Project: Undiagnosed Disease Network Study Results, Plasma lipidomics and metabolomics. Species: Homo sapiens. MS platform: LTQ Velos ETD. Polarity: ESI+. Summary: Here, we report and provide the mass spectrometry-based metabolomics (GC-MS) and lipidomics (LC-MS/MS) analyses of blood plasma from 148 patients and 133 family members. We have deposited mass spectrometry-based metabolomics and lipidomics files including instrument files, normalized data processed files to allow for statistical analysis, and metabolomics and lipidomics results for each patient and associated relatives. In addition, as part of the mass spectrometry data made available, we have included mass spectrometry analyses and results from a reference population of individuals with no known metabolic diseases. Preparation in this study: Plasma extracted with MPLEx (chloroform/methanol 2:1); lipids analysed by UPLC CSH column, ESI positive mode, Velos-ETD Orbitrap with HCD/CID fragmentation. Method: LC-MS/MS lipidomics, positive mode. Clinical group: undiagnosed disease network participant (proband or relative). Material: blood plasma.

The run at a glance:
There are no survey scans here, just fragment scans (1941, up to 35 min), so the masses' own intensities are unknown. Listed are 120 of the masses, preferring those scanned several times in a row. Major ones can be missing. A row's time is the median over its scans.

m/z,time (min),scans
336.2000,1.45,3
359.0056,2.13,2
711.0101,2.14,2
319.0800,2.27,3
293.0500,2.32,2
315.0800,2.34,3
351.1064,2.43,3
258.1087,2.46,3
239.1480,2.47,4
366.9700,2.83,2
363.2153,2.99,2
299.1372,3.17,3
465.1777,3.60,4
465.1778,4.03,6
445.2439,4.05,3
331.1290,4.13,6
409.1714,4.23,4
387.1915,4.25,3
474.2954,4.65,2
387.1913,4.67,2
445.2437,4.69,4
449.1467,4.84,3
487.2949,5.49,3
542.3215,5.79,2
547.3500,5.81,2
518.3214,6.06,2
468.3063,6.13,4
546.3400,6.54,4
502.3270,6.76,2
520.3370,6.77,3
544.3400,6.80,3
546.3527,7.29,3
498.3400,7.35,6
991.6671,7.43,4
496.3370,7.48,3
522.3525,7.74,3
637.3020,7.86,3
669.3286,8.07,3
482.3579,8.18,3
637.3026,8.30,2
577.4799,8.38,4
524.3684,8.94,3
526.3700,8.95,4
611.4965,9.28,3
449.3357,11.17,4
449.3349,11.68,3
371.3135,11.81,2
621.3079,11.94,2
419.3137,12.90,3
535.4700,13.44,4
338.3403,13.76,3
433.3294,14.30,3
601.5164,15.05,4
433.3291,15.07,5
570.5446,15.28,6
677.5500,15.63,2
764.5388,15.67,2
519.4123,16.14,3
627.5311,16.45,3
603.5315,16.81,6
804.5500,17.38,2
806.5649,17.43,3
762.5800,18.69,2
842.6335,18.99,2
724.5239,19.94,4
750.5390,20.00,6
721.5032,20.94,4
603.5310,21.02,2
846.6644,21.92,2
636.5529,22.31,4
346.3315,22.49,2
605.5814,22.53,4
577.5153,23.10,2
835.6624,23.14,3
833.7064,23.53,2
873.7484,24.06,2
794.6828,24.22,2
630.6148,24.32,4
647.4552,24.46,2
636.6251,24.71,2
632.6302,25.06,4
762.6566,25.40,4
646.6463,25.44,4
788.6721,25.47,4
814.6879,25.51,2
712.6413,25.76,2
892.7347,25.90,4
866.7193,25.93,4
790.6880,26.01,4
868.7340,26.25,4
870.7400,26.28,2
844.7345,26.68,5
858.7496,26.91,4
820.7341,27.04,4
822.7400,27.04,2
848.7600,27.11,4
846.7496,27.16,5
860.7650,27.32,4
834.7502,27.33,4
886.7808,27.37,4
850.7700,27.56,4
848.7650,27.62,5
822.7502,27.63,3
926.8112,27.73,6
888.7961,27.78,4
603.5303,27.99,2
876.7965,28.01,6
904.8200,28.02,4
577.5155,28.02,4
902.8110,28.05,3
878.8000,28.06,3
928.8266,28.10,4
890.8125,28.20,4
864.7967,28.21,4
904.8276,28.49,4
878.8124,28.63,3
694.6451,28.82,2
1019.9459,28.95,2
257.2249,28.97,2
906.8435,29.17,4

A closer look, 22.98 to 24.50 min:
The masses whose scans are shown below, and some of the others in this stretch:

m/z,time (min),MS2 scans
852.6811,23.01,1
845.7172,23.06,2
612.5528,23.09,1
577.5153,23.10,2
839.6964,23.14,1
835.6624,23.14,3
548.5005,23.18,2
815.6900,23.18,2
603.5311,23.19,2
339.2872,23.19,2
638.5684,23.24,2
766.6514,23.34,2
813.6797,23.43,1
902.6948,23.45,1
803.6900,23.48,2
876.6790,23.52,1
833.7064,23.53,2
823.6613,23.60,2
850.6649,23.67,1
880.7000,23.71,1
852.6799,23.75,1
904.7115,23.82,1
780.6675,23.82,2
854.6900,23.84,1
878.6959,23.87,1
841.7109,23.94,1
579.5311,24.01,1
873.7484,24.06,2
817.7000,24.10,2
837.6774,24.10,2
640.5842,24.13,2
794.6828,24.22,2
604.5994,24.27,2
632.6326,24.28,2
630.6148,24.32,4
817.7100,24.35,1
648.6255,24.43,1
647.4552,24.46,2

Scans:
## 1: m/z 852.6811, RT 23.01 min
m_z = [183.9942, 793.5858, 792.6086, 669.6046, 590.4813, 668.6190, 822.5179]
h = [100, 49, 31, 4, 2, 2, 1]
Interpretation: Likely formula C50H94NO7P ([M+H]+, ion C50H95NO7P+). Likely class: Glycerophospholipids. A better scan would help confirm this.

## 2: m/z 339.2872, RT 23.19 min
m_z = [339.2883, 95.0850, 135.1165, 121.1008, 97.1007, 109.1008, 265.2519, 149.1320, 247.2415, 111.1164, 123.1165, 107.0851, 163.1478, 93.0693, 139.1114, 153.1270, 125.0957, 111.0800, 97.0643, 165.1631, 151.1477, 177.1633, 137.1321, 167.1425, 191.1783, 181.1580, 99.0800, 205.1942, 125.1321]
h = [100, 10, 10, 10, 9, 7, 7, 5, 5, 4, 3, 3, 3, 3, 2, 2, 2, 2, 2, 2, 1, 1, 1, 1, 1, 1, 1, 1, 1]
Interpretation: Likely formula C21H40O4 ([M+H-H2O]+, ion C21H39O3+).
Annotated peaks: 93.0693 = C7H9+; 95.0850 = C7H11+; 97.0643 = C6H9O+; 97.1007 = C7H13+; 99.0800 = C6H11O+; 107.0851 = C8H11+; 109.1008 = C8H13+; 111.0800 = C7H11O+; 111.1164 = C8H15+; 121.1008 = C9H13+; 123.1165 = C9H15+; 125.0957 = C8H13O+; 125.1321 = C9H17+; 135.1165 = C10H15+; 137.1321 = C10H17+; 139.1114 = C9H15O+; 149.1320 = C11H17+ loss of C10H22O3; 151.1477 = C11H19+ loss of C10H20O3; 153.1270 = C10H17O+ loss of C11H22O2; 163.1478 = C12H19+ loss of C9H20O3; 165.1631 = C12H21+ loss of C9H18O3; 167.1425 = C11H19O+ loss of C10H20O2; 177.1633 = C13H21+ loss of C8H18O3; 181.1580 = C12H21O+ loss of C9H18O2; 191.1783 = C14H23+ loss of C7H16O3; 205.1942 = C15H25+ loss of C6H14O3; 247.2415 = C18H31+ loss of C3H8O3; 265.2519 = C18H33O+ loss of C3H6O2; 339.2883 = C21H39O3+ precursor

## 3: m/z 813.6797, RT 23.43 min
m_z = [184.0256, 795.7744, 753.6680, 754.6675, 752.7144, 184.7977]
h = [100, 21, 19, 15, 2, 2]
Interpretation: Tentative composition C47H94N2O6P+. A better scan would help confirm this.

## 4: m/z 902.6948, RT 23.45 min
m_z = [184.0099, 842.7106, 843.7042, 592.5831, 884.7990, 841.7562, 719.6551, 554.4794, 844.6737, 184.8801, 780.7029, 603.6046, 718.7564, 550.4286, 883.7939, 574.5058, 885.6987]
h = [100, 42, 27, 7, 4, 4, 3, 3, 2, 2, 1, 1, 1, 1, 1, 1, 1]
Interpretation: Tentative composition C54H97NO7P+. A better scan would help confirm this.

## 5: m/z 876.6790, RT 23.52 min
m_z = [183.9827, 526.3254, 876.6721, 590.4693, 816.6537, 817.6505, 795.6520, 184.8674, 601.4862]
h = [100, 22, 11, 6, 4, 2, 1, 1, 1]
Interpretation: Tentative composition C52H95NO7P+. A better scan would help confirm this. Much of the strong signal is not assigned to this ion.

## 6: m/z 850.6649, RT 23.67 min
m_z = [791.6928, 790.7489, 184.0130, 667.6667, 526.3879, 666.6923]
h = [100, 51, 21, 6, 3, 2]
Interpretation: The ion is C50H93NO7P+. A better scan would help confirm this.

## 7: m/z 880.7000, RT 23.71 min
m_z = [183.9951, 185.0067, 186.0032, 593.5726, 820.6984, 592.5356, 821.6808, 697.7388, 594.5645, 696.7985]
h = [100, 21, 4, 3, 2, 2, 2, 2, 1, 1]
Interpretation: A weak lead: PC 44:3, C52H98NO8P, [M+H-H2O]+. What was isolated is the M+2 isotope of that ion.

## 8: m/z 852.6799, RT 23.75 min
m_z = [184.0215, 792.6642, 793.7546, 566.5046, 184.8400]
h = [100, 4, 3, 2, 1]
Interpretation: Tentative composition C50H95NO7P+. A better scan would help confirm this. Much of the strong signal is not assigned to this ion.

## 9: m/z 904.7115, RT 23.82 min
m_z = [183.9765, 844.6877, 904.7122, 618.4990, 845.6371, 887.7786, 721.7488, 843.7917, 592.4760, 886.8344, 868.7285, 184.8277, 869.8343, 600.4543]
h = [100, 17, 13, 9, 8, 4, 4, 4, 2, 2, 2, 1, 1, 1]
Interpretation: Tentative composition C54H99NO7P+. A better scan would help confirm this.
Annotated peaks: 618.4990 = C38H69NO3P+; 845.6371 = C51H90O7P+ loss of C3H9N; 904.7122 = C54H99NO7P+ precursor

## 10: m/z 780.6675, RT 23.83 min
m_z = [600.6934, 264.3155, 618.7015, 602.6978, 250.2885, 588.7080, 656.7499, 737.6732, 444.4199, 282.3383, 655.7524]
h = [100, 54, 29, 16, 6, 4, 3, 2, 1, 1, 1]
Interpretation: The ion is C47H90NO7+. A better scan would help confirm this. Much of the strong signal is not assigned to this ion.

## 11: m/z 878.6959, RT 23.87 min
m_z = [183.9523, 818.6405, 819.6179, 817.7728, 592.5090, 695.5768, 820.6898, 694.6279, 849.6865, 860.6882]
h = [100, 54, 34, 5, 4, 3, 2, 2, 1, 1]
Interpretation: Tentative composition C52H97NO7P+. A better scan would help confirm this.

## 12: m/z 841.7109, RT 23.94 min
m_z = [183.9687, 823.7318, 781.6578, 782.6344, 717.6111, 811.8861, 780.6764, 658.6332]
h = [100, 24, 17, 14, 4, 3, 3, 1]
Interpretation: The ion is C49H98N2O6P+. A better scan would help confirm this.

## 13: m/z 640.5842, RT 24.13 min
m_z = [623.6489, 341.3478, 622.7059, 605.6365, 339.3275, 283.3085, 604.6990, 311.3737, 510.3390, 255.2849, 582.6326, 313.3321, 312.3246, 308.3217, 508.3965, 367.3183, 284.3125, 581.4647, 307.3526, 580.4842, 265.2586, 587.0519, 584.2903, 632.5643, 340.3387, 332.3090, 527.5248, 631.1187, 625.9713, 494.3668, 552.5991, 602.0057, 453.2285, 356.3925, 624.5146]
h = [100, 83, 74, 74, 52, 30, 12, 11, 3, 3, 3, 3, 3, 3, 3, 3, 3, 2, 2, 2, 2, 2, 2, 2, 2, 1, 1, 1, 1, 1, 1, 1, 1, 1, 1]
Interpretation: Tentative composition C39H78NO5+. Much of the strong signal is not assigned to this ion.

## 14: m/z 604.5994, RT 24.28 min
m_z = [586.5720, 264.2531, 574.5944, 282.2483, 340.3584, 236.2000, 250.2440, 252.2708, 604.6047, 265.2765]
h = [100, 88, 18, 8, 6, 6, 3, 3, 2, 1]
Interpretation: The ion is C40H78NO2+. A better scan would help confirm this.

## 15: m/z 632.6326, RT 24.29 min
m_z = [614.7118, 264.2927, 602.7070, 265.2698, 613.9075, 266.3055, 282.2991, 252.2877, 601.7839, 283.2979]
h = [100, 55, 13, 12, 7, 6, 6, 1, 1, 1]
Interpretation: The ion is C42H82NO2+. A better scan would help confirm this. Much of the strong signal is not assigned to this ion.

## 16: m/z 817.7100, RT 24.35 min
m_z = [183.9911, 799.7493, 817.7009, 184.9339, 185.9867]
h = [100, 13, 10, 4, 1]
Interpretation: Tentative composition C47H98N2O6P+. A better scan would help confirm this.

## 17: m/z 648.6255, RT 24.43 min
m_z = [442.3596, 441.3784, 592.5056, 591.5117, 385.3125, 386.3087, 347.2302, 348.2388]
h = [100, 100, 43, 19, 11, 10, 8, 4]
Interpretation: The ion is C42H82NO3+. A better scan would help confirm this.

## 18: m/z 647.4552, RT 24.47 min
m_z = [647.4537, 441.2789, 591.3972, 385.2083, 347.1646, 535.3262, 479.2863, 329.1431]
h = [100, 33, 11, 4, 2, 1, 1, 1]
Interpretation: The ion is C42H64O3P+. A better scan would help confirm this.

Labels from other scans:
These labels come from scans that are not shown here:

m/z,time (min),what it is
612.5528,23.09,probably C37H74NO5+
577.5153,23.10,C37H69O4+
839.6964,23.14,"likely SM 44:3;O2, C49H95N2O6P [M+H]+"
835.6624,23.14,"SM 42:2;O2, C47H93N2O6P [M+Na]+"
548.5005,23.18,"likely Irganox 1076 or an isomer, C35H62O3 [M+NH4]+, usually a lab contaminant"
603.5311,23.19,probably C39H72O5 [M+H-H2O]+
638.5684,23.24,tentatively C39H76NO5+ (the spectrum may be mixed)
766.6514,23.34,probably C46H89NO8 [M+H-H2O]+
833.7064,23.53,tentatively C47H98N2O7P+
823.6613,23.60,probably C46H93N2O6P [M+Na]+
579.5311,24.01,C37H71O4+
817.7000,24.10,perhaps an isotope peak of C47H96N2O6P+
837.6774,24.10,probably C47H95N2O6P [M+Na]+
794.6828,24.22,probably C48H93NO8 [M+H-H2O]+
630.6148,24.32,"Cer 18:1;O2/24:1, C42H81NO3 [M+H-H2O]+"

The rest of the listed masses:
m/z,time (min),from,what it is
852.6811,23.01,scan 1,probably C50H94NO7P [M+H]+
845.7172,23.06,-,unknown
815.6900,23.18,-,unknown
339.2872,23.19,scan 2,probably C21H40O4 [M+H-H2O]+
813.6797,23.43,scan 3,tentatively C47H94N2O6P+
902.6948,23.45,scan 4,tentatively C54H97NO7P+
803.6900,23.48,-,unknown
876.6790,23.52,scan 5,tentatively C52H95NO7P+ (the spectrum may be mixed)
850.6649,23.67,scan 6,probably C50H93NO7P+
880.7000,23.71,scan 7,perhaps an isotope peak of C52H97NO7P+
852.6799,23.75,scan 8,tentatively C50H95NO7P+ (the spectrum may be mixed)
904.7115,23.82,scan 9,tentatively C54H99NO7P+
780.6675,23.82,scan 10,probably C47H90NO7+ (the spectrum may be mixed)
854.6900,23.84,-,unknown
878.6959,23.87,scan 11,tentatively C52H97NO7P+
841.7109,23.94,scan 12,probably C49H98N2O6P+
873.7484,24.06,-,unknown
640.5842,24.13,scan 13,tentatively C39H78NO5+ (the spectrum may be mixed)
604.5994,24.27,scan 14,probably C40H78NO2+
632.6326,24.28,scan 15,probably C42H82NO2+ (the spectrum may be mixed)
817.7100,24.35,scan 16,tentatively C47H98N2O6P+
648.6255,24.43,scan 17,probably C42H82NO3+
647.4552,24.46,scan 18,probably C42H64O3P+